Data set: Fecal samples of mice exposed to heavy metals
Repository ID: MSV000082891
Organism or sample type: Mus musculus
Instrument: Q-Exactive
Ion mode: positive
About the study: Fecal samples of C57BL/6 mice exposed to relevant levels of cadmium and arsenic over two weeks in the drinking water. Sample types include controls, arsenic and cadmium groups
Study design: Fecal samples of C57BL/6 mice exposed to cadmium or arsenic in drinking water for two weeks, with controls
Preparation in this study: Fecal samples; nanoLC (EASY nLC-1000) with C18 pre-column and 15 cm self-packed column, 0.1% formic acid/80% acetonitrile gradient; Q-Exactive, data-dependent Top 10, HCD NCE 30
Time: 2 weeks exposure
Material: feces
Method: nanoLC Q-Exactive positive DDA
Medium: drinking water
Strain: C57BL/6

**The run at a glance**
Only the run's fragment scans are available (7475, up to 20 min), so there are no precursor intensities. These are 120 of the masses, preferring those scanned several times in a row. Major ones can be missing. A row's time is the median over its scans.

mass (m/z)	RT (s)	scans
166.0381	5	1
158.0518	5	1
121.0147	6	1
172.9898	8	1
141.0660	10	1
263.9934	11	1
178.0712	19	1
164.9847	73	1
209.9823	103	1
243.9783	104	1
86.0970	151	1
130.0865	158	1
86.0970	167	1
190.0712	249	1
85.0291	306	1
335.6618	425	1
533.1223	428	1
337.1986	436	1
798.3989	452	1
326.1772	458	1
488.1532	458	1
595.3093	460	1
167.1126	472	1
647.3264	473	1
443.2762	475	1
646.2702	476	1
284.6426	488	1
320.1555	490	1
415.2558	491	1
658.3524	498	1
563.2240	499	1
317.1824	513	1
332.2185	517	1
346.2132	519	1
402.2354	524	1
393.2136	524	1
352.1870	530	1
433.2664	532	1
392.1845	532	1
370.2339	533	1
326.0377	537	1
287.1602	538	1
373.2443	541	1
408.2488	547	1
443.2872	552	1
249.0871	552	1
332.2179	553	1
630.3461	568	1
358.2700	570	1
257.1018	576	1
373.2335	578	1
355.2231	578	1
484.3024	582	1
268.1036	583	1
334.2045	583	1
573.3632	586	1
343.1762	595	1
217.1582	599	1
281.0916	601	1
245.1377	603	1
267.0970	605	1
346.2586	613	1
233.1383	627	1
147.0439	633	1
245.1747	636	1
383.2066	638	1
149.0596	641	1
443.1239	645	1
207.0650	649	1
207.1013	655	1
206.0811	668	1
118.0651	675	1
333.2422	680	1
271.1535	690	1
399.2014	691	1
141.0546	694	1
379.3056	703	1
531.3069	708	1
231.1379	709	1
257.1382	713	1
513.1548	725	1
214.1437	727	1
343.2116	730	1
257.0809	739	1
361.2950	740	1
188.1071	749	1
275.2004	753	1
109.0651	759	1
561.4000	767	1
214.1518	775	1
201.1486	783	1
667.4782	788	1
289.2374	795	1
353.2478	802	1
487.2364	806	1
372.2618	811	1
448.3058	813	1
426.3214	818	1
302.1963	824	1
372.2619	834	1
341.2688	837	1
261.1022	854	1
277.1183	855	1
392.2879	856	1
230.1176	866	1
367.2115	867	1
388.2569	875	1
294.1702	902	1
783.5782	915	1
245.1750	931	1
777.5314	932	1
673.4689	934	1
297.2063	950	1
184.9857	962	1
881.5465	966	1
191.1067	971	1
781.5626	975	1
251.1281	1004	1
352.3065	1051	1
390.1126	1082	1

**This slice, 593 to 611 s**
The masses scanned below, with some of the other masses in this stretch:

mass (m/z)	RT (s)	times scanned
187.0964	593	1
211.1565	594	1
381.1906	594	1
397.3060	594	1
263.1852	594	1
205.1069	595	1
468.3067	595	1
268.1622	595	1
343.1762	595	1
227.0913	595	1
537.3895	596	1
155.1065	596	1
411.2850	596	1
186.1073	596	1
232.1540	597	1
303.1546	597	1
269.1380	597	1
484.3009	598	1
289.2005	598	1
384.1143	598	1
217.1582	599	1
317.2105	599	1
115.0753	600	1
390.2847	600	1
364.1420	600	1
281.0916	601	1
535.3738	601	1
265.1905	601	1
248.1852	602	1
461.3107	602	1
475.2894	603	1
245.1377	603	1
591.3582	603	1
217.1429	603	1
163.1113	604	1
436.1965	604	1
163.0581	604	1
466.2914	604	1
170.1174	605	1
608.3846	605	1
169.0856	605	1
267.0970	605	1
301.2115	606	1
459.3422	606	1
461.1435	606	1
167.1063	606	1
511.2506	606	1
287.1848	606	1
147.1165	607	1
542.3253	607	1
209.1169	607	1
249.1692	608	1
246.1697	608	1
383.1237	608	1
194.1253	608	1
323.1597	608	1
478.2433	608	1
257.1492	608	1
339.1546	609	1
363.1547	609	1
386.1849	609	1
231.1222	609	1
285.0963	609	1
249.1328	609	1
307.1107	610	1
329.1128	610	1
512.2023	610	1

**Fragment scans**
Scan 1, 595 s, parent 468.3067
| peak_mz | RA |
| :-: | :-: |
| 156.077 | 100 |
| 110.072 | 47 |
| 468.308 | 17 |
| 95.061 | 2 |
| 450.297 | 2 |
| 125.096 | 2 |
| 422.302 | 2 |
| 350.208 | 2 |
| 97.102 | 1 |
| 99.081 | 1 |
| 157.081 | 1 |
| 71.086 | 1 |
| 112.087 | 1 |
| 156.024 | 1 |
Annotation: Composition C24H42N3O6+; not identified further.
Peaks: 110.072 C5H8N3+ | 156.077 C6H10N3O2+ | 468.308 precursor

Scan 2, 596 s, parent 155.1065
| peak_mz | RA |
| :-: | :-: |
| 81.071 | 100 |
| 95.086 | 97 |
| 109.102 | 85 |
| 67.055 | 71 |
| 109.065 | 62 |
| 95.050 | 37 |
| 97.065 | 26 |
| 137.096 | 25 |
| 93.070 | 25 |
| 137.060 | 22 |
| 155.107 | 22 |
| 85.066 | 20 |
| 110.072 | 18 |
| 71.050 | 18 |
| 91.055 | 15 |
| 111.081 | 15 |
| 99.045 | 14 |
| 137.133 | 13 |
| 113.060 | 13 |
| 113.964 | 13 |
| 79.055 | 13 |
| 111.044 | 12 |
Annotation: Composition C9H15O2+; not identified further.
Peaks: 67.055 C5H7+ | 71.050 C4H7O+ | 79.055 C6H7+ | 81.071 C6H9+ | 85.066 C5H9O+ | 91.055 C7H7+ | 93.070 C7H9+ | 95.050 C6H7O+ | 95.086 C7H11+ | 97.065 C6H9O+ | 99.045 C5H7O2+ | 109.065 C7H9O+ | 109.102 C8H13+ | 111.044 C6H7O2+ | 111.081 C7H11O+ | 113.060 C6H9O2+ | 137.096 C9H13O+ | 155.107 precursor

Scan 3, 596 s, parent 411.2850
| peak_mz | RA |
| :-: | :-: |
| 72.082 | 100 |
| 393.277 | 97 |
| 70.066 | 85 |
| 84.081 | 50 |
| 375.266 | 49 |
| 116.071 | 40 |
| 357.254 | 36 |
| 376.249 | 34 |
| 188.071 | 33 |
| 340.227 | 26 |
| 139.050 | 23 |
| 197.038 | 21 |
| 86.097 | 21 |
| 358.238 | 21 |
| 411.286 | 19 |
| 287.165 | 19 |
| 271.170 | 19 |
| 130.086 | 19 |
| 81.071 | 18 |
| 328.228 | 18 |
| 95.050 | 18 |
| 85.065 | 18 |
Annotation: C22H39N2O5+; most likely C22H38N2O5 as [M+H]+. No structure assigned.
Peaks: 70.066 C4H8N+ | 72.082 C4H10N+ | 81.071 C6H9+ | 84.081 C5H10N+ | 85.065 C5H9O+ | 86.097 C5H12N+ | 95.050 C6H7O+ | 116.071 C5H10NO2+ | 130.086 C6H12NO2+ | 139.050 C6H7N2O2+ | 188.071 C11H10NO2+ | 328.228 C21H30NO2+ | 340.227 C22H30NO2+ | 357.254 C22H33N2O2+ | 358.238 C22H32NO3+ | 375.266 C22H35N2O3+ | 376.249 C22H34NO4+ | 393.277 C22H37N2O4+ | 411.286 precursor

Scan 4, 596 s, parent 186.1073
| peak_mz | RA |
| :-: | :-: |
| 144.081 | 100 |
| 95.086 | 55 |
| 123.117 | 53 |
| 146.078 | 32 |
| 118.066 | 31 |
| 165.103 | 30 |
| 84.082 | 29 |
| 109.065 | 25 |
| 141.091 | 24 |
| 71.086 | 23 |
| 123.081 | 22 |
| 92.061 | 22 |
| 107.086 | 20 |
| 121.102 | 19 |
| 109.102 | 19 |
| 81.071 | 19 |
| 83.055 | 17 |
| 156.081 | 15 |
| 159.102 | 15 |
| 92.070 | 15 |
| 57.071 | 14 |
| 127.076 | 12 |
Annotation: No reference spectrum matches. Formula: undetermined. Low-mass fragments fit 123.117 C9H15+, 109.102 C8H13+, 107.086 C8H11+, 95.086 C7H11+, 84.082 C5H10N+, 81.071 C6H9+, 71.086 C5H11+, 57.071 C4H9+. Commonly read as 84.082 (lysine or pipecolate immonium), though other structures fit.

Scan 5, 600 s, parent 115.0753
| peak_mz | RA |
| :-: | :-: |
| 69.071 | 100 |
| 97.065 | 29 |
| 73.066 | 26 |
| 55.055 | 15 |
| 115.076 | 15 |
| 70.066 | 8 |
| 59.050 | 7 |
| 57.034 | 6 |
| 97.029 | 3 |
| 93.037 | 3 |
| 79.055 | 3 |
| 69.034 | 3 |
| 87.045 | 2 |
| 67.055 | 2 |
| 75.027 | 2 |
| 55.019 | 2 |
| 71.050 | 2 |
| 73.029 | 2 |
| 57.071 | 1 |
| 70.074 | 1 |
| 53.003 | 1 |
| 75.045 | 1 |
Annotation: Composition C6H11O2+; not identified further.
Peaks: 55.055 C4H7+ | 57.034 C3H5O+ | 59.050 C3H7O+ | 69.071 C5H9+ | 73.066 C4H9O+ | 97.065 C6H9O+ | 115.076 precursor

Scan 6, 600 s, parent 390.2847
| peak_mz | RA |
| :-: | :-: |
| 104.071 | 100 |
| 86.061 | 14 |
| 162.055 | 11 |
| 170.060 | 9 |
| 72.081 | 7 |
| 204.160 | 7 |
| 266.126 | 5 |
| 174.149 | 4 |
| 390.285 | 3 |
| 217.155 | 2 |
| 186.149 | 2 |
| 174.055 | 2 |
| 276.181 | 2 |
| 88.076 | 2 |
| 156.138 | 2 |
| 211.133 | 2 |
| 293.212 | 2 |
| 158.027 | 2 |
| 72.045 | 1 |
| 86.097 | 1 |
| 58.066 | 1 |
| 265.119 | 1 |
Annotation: Tentative composition C20H40NO6+. Another ion of the same compound would help confirm this.
Peaks: 72.081 C4H10N+ | 86.061 C4H8NO+ | 104.071 C4H10NO2+ | 162.055 C9H8NO2+ | 174.149 C9H20NO2+ | 204.160 C10H22NO3+ | 390.285 precursor

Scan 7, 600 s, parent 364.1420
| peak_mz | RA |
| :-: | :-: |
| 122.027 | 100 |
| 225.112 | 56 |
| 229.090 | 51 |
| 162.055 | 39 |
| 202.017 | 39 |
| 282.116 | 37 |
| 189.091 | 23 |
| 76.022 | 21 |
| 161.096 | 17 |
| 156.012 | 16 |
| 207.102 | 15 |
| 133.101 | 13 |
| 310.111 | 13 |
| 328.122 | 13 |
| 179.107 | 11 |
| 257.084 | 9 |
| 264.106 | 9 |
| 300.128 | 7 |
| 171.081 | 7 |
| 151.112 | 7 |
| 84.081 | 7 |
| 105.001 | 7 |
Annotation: C15H26NO7S+; most likely C15H25NO7S as [M+H]+. No structure assigned. Class: Carboxylic acids and derivatives.
Peaks: 76.022 C2H6NS+ | 84.081 C5H10N+ | 105.001 C3H5O2S+ | 122.027 C3H8NO2S+ | 133.101 C10H13+ | 151.112 C10H15O+ | 156.012 C6H6NO2S+ | 161.096 C11H13O+ | 162.055 C9H8NO2+ | 171.081 C12H11O+ | 179.107 C11H15O2+ | 189.091 C12H13O2+ | 202.017 C7H8NO4S+ | 207.102 C12H15O3+ | 225.112 C12H17O4+ | 229.090 C11H17O3S+ | 257.084 C12H17O4S+ | 264.106 C14H18NO2S+ | 282.116 C14H20NO3S+ | 300.128 C14H22NO4S+ | 310.111 C15H20NO4S+ | 328.122 C15H22NO5S+

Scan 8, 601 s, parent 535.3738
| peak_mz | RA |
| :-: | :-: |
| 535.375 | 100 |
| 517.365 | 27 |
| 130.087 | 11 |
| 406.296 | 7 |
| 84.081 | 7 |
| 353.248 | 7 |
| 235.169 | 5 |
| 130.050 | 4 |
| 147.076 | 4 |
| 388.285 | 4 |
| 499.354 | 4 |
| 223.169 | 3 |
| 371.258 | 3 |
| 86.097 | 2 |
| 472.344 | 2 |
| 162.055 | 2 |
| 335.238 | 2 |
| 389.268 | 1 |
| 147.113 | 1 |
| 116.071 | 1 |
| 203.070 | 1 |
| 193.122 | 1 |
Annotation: C30H51N2O6+; most likely C30H50N2O6 as [M+H]+. No structure assigned.
Peaks: 84.081 C5H10N+ | 86.097 C5H12N+ | 116.071 C5H10NO2+ | 130.050 C5H8NO3+ | 130.087 C6H12NO2+ | 147.076 C5H11N2O3+ | 147.113 C6H15N2O2+ | 162.055 C9H8NO2+ | 193.122 C12H17O2+ | 203.070 C12H11O3+ | 223.169 C14H23O2+ | 235.169 C15H23O2+ | 371.258 C24H35O3+ | 388.285 C24H38NO3+ | 389.268 C19H37N2O6+ | 406.296 C24H40NO4+ | 472.344 C29H46NO4+ | 499.354 C30H47N2O4+ | 517.365 C30H49N2O5+ | 535.375 precursor

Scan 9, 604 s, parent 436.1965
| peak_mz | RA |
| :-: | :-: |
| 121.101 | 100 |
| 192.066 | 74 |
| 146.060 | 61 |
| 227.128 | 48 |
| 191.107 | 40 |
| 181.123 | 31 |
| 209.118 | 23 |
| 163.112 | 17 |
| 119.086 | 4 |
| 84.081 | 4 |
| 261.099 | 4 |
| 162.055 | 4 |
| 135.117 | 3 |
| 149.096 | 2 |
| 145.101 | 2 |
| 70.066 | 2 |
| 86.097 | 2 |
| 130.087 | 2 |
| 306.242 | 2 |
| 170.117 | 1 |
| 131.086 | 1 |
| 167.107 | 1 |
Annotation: Tentative composition C22H30NO8+.
Peaks: 121.101 C9H13+ | 146.060 C9H8NO+ | 163.112 C11H15O+ | 181.123 C11H17O2+ | 191.107 C12H15O2+ | 192.066 C10H10NO3+ | 209.118 C12H17O3+ | 227.128 C12H19O4+

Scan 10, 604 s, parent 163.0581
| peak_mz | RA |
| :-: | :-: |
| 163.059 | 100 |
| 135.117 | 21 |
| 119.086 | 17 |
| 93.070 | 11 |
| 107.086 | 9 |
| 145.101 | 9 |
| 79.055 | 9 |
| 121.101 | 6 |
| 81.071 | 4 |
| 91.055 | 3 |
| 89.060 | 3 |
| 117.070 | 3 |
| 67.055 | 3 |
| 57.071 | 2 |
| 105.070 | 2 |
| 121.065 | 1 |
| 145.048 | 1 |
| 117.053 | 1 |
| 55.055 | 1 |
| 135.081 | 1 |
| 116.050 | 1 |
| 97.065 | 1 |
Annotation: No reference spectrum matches. Formula: undetermined. Low-mass fragments fit 117.070 C9H9+, 105.070 C8H9+, 91.055 C7H7+, 79.055 C6H7+. Commonly read as 91.055 (benzyl or tropylium), though other structures fit.

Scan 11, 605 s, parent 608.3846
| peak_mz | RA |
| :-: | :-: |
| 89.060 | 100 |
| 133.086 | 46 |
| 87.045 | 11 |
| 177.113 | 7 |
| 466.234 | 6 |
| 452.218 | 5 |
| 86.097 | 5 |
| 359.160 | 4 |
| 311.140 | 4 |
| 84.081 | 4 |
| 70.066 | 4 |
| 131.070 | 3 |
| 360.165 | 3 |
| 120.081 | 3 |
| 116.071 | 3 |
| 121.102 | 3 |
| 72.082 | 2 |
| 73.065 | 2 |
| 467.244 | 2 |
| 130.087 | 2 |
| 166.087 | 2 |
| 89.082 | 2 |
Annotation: Best structure, with high confidence: HO-PEG13-OH, OCCOCCOCCOCCOCCOCCOCCOCCOCCOCCOCCOCCOCCO (C26H54O14, [M+NH4]+).
Peaks: 87.045 C4H7O2+ | 89.060 C4H9O2+ | 133.086 C6H13O3+ | 177.113 C8H17O4+
Candidates for C26H54O14 [M+NH4]+, with the chance of each: HO-PEG13-OH, OCCOCCOCCOCCOCCOCCOCCOCCOCCOCCOCCOCCOCCO (94%) | other (6%)

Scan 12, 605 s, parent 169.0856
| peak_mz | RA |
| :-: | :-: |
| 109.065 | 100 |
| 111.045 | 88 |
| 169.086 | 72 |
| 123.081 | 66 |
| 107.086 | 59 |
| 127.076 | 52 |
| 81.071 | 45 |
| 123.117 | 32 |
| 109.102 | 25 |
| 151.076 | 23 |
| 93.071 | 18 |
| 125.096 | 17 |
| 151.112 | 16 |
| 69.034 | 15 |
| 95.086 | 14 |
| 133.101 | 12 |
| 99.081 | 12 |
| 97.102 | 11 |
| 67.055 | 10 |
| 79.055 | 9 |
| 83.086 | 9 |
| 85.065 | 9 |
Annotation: Composition C9H13O3+; not identified further.
Peaks: 67.055 C5H7+ | 69.034 C4H5O+ | 79.055 C6H7+ | 81.071 C6H9+ | 83.086 C6H11+ | 85.065 C5H9O+ | 93.071 C7H9+ | 95.086 C7H11+ | 97.102 C7H13+ | 99.081 C6H11O+ | 107.086 C8H11+ | 109.065 C7H9O+ | 111.045 C6H7O2+ | 123.081 C8H11O+ | 125.096 C8H13O+ | 127.076 C7H11O2+ | 151.076 C9H11O2+ | 169.086 precursor

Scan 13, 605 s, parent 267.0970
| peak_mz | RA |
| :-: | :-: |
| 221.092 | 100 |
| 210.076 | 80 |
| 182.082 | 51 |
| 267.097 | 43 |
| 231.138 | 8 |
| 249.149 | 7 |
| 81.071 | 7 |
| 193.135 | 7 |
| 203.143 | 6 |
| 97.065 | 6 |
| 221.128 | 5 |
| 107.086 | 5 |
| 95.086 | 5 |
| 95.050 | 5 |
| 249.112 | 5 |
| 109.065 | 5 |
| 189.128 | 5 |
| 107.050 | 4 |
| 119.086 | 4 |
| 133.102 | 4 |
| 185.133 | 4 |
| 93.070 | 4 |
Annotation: C12H15N2O5+; most likely C12H14N2O5 as [M+H]+. No structure assigned.
Peaks: 81.071 C6H9+ | 93.070 C7H9+ | 95.050 C6H7O+ | 95.086 C7H11+ | 97.065 C6H9O+ | 107.050 C7H7O+ | 107.086 C8H11+ | 109.065 C7H9O+ | 119.086 C9H11+ | 133.102 C10H13+ | 182.082 C9H12NO3+ | 210.076 C10H12NO4+ | 221.092 C11H13N2O3+ | 267.097 precursor
Candidates for C12H14N2O5 [M+H]+, with the chance of each: O=C(O)CCCc1ccc(C(=O)NCC(=O)O)nc1 (in silico) (19%) | other (81%)

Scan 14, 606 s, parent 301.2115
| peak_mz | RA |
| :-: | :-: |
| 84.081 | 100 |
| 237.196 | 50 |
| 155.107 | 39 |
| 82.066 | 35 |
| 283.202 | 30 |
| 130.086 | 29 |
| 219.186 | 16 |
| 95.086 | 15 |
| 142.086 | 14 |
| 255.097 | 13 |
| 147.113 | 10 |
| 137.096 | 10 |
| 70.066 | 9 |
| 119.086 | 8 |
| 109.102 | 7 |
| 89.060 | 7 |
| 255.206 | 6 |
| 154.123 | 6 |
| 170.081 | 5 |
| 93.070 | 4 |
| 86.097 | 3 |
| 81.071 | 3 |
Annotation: C15H29N2O4+; most likely C15H28N2O4 as [M+H]+. No structure assigned. Class: Carboxylic acids and derivatives.
Peaks: 70.066 C4H8N+ | 82.066 C5H8N+ | 84.081 C5H10N+ | 93.070 C7H9+ | 95.086 C7H11+ | 109.102 C8H13+ | 119.086 C9H11+ | 130.086 C6H12NO2+ | 137.096 C9H13O+ | 142.086 C7H12NO2+ | 147.113 C6H15N2O2+ | 154.123 C9H16NO+ | 155.107 C9H15O2+ | 170.081 C8H12NO3+ | 219.186 C14H23N2+ | 237.196 C14H25N2O+ | 255.206 C14H27N2O2+ | 283.202 C15H27N2O3+

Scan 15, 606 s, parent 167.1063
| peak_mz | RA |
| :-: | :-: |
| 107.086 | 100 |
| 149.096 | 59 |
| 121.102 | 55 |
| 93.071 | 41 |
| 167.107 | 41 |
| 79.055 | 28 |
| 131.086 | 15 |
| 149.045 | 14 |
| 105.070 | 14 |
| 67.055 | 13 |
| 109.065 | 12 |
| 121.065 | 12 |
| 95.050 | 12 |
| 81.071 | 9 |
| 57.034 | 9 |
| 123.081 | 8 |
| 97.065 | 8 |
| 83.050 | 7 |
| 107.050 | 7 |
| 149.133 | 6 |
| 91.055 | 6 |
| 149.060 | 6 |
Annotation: Composition C10H15O2+; not identified further.
Peaks: 57.034 C3H5O+ | 67.055 C5H7+ | 79.055 C6H7+ | 81.071 C6H9+ | 83.050 C5H7O+ | 91.055 C7H7+ | 93.071 C7H9+ | 95.050 C6H7O+ | 97.065 C6H9O+ | 105.070 C8H9+ | 107.050 C7H7O+ | 107.086 C8H11+ | 109.065 C7H9O+ | 121.065 C8H9O+ | 121.102 C9H13+ | 123.081 C8H11O+ | 131.086 C10H11+ | 149.096 C10H13O+ | 167.107 precursor

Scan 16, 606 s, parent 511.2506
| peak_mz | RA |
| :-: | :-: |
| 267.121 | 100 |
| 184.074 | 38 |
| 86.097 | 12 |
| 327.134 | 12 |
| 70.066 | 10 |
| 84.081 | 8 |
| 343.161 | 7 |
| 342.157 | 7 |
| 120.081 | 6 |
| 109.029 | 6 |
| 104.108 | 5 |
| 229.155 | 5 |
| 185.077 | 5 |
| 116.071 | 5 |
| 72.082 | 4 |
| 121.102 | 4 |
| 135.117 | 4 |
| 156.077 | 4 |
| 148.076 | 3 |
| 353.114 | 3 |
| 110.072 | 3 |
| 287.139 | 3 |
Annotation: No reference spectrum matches. Formula: undetermined. Low-mass fragments fit 120.081 C8H10N+, 109.029 C6H5O2+, 104.108 C5H14NO+, 86.097 C5H12N+, 84.081 C5H10N+, 70.066 C4H8N+.

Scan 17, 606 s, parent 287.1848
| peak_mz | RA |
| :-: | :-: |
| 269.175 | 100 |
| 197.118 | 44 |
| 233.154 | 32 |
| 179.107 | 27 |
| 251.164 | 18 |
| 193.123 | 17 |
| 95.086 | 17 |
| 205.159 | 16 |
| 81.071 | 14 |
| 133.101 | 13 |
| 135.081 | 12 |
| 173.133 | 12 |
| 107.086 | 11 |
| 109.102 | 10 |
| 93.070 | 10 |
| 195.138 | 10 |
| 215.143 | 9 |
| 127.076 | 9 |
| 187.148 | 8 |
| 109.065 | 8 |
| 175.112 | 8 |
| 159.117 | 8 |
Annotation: C15H27O5+; most likely C15H26O5 as [M+H]+. No structure assigned.
Peaks: 81.071 C6H9+ | 93.070 C7H9+ | 95.086 C7H11+ | 107.086 C8H11+ | 109.065 C7H9O+ | 109.102 C8H13+ | 127.076 C7H11O2+ | 133.101 C10H13+ | 135.081 C9H11O+ | 159.117 C12H15+ | 173.133 C13H17+ | 175.112 C12H15O+ | 187.148 C14H19+ | 193.123 C12H17O2+ | 195.138 C12H19O2+ | 197.118 C11H17O3+ | 205.159 C14H21O+ | 215.143 C15H19O+ | 233.154 C15H21O2+ | 251.164 C15H23O3+ | 269.175 C15H25O4+

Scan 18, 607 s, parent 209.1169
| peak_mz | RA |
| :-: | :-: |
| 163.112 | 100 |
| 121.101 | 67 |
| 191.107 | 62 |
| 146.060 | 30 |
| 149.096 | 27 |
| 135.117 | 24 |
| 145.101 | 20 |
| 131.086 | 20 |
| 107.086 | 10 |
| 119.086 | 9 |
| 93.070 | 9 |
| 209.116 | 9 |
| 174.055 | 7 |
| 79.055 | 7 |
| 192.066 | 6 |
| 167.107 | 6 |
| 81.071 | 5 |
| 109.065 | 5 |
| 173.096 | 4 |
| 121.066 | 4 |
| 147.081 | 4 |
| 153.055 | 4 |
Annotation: Composition C12H17O3+; not identified further.
Peaks: 79.055 C6H7+ | 81.071 C6H9+ | 93.070 C7H9+ | 107.086 C8H11+ | 109.065 C7H9O+ | 119.086 C9H11+ | 121.066 C8H9O+ | 121.101 C9H13+ | 131.086 C10H11+ | 135.117 C10H15+ | 145.101 C11H13+ | 149.096 C10H13O+ | 163.112 C11H15O+ | 167.107 C10H15O2+ | 173.096 C12H13O+ | 191.107 C12H15O2+ | 209.116 precursor

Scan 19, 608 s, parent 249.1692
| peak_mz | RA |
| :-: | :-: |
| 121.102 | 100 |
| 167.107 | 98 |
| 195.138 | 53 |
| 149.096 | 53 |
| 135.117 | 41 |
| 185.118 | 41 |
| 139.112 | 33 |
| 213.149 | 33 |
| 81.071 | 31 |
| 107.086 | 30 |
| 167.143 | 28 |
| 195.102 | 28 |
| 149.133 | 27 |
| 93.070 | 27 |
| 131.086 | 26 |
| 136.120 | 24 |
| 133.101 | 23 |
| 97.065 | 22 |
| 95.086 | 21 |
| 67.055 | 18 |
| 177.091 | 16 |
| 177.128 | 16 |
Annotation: Composition C12H25O5+; not identified further. Another ion of the same compound would help confirm this.
Peaks: 67.055 C5H7+ | 81.071 C6H9+ | 93.070 C7H9+ | 95.086 C7H11+ | 97.065 C6H9O+ | 107.086 C8H11+ | 121.102 C9H13+ | 131.086 C10H11+ | 133.101 C10H13+ | 135.117 C10H15+ | 139.112 C9H15O+ | 149.096 C10H13O+ | 149.133 C11H17+ | 167.107 C10H15O2+ | 167.143 C11H19O+ | 177.128 C12H17O+ | 185.118 C10H17O3+ | 195.138 C12H19O2+ | 213.149 C12H21O3+

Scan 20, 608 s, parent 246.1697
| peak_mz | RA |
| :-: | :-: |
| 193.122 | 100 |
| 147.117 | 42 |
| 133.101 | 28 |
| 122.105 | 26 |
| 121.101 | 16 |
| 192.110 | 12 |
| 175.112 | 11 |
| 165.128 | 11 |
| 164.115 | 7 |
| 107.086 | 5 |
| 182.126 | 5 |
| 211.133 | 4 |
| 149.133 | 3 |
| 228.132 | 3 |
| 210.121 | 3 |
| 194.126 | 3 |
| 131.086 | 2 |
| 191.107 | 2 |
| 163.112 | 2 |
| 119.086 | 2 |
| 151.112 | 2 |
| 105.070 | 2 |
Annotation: C12H24NO4+; most likely C12H20O4 as [M+NH4]+. No structure assigned.
Peaks: 107.086 C8H11+ | 121.101 C9H13+ | 133.101 C10H13+ | 147.117 C11H15+ | 165.128 C11H17O+ | 175.112 C12H15O+ | 193.122 C12H17O2+

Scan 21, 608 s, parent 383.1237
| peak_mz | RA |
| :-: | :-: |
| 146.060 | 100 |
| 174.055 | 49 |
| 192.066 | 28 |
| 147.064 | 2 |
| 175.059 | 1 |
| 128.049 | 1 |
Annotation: Composition C20H19N2O6+; not identified further.
Peaks: 146.060 C9H8NO+ | 174.055 C10H8NO2+ | 192.066 C10H10NO3+

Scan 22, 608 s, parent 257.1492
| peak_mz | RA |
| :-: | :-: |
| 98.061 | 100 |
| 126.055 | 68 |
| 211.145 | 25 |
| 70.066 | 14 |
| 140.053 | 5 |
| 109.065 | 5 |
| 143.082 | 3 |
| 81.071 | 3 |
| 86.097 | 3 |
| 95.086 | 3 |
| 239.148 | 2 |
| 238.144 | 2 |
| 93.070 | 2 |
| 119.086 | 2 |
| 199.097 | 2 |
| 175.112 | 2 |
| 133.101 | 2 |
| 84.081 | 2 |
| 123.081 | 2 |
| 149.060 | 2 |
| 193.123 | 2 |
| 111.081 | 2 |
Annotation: C12H21N2O4+; most likely C12H20N2O4 as [M+H]+. No structure assigned.
Peaks: 70.066 C4H8N+ | 98.061 C5H8NO+ | 109.065 C7H9O+ | 126.055 C6H8NO2+ | 211.145 C11H19N2O2+
Candidates for C12H20N2O4 [M+H]+, with the chance of each: CCC(C)C(NC(=O)CN1CCCC1=O)C(=O)O (16%) | CCC(C)C(NC(=O)C1CCCN1C=O)C(=O)O (in silico) (12%) | other (72%)

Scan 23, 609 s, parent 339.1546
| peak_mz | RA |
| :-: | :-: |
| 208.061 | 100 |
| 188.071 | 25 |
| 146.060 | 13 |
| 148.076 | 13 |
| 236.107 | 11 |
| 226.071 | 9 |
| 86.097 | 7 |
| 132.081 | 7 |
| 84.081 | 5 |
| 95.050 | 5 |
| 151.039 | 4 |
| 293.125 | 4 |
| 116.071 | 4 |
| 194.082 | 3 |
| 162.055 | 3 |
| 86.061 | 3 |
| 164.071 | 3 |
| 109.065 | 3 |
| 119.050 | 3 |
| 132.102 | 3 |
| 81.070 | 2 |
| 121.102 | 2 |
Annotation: Tentative composition C16H23N2O6+.
Peaks: 84.081 C5H10N+ | 86.097 C5H12N+ | 95.050 C6H7O+ | 132.081 C9H10N+ | 146.060 C9H8NO+ | 148.076 C9H10NO+ | 151.039 C8H7O3+ | 188.071 C11H10NO2+ | 208.061 C10H10NO4+ | 226.071 C10H12NO5+

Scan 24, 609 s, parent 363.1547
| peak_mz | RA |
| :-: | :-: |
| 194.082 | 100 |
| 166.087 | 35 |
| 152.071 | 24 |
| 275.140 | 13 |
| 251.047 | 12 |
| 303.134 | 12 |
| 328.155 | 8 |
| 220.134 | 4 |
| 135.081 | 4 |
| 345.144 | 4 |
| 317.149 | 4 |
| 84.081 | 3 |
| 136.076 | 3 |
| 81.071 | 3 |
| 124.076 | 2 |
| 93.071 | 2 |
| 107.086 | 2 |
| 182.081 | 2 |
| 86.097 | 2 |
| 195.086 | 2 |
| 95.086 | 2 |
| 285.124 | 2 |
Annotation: Tentative composition C18H23N2O6+.
Peaks: 135.081 C9H11O+ | 152.071 C8H10NO2+ | 166.087 C9H12NO2+ | 194.082 C10H12NO3+ | 220.134 C13H18NO2+ | 275.140 C15H19N2O3+ | 303.134 C16H19N2O4+ | 345.144 C18H21N2O5+

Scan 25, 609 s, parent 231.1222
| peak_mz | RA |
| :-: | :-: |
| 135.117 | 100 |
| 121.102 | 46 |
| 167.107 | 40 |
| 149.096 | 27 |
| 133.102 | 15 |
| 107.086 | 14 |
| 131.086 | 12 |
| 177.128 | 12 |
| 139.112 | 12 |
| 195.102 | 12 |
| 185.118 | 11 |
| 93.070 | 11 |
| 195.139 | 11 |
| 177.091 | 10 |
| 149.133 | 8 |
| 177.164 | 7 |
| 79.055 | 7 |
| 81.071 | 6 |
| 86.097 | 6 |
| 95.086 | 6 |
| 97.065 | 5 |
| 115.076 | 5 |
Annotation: C11H19O5+; most likely C11H18O5 as [M+H]+. No structure assigned.
Peaks: 79.055 C6H7+ | 81.071 C6H9+ | 93.070 C7H9+ | 95.086 C7H11+ | 97.065 C6H9O+ | 107.086 C8H11+ | 115.076 C6H11O2+ | 121.102 C9H13+ | 131.086 C10H11+ | 133.102 C10H13+ | 135.117 C10H15+ | 139.112 C9H15O+ | 149.096 C10H13O+ | 167.107 C10H15O2+ | 177.091 C11H13O2+ | 185.118 C10H17O3+ | 195.102 C11H15O3+

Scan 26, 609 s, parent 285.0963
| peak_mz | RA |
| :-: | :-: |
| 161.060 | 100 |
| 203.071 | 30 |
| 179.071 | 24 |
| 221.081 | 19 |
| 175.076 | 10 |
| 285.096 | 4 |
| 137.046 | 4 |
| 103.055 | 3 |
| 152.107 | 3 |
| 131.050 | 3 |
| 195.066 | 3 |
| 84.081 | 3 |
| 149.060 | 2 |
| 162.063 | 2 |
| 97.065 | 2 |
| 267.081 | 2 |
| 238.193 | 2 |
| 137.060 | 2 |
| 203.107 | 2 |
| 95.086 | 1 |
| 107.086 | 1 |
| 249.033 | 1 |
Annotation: Composition C13H17O7+; not identified further.
Peaks: 161.060 C10H9O2+ | 175.076 C11H11O2+ | 179.071 C10H11O3+ | 203.071 C12H11O3+ | 221.081 C12H13O4+ | 285.096 precursor

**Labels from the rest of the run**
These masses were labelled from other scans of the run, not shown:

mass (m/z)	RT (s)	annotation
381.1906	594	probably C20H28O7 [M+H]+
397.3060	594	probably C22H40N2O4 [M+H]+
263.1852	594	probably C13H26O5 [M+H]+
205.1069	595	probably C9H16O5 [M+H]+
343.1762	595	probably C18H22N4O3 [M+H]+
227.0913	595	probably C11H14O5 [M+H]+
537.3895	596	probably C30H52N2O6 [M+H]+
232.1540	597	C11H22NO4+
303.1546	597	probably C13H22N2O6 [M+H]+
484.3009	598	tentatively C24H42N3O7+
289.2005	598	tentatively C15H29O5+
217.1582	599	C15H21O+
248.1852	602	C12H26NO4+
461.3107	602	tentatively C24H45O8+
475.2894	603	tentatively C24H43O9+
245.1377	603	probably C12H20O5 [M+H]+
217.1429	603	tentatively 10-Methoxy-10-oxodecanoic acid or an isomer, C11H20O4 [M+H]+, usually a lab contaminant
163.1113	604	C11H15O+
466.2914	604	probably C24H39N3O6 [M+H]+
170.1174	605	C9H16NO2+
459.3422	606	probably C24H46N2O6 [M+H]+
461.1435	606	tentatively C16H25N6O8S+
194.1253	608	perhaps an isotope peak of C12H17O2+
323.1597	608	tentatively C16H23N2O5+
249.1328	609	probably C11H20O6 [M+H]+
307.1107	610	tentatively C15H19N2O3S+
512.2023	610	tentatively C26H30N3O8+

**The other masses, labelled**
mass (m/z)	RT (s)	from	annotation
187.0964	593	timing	probably [M+H-H2O]+ of the molecule that gives 205.1069 (C9H16O5)
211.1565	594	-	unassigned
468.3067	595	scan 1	C24H42N3O6+
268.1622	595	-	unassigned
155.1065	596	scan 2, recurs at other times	C9H15O2+ (perhaps background, or a peak's tail)
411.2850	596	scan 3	probably C22H38N2O5 [M+H]+
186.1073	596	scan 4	unassigned
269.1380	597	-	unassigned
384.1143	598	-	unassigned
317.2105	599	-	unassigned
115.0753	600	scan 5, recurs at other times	C6H11O2+ (perhaps background, or a peak's tail)
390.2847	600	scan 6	tentatively C20H40NO6+
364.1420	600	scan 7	probably C15H25NO7S [M+H]+
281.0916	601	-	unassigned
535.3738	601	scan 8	probably C30H50N2O6 [M+H]+
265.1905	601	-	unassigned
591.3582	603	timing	probably [M+H]+ of the molecule that gives 608.3846 (HO-PEG13-OH), usually a lab contaminant
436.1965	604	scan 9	tentatively C22H30NO8+
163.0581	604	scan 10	unassigned
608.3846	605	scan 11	HO-PEG13-OH, C26H54O14 [M+NH4]+, usually a lab contaminant
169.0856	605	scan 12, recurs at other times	C9H13O3+ (perhaps background, or a peak's tail)
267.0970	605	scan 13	probably C12H14N2O5 [M+H]+
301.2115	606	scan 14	probably C15H28N2O4 [M+H]+
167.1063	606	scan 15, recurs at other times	C10H15O2+ (perhaps background, or a peak's tail)
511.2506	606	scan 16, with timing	probably [2M+Na]+ of the molecule that gives 245.1377 (C12H20O5)
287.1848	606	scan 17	probably C15H26O5 [M+H]+
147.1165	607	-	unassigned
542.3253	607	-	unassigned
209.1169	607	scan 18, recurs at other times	C12H17O3+ (perhaps background, or a peak's tail)
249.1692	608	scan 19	probably C12H25O5+
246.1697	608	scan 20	probably C12H20O4 [M+NH4]+
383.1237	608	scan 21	C20H19N2O6+
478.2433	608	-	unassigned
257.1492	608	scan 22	probably C12H20N2O4 [M+H]+
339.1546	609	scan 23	tentatively C16H23N2O6+
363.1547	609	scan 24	tentatively C18H23N2O6+
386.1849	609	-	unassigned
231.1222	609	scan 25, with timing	probably [M+H-H2O]+ of the molecule that gives 249.1328 (C11H20O6)
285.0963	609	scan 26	C13H17O7+
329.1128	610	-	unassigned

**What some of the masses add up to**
- At 595 s, 2 masses probably come from one molecule, C9H16O5: 205.1069 [M+H]+ and 187.0964 [M+H-H2O]+.
- At 603 s, 2 masses probably come from one molecule, C12H20O5: 245.1377 [M+H]+ and 511.2506 [2M+Na]+.
- At 605 s, 2 masses probably come from one molecule, HO-PEG13-OH (C26H54O14), usually a lab contaminant: 608.3846 [M+NH4]+ and 591.3582 [M+H]+.
- At 609 s, 2 masses probably come from one molecule, C11H20O6: 249.1328 [M+H]+ and 231.1222 [M+H-H2O]+.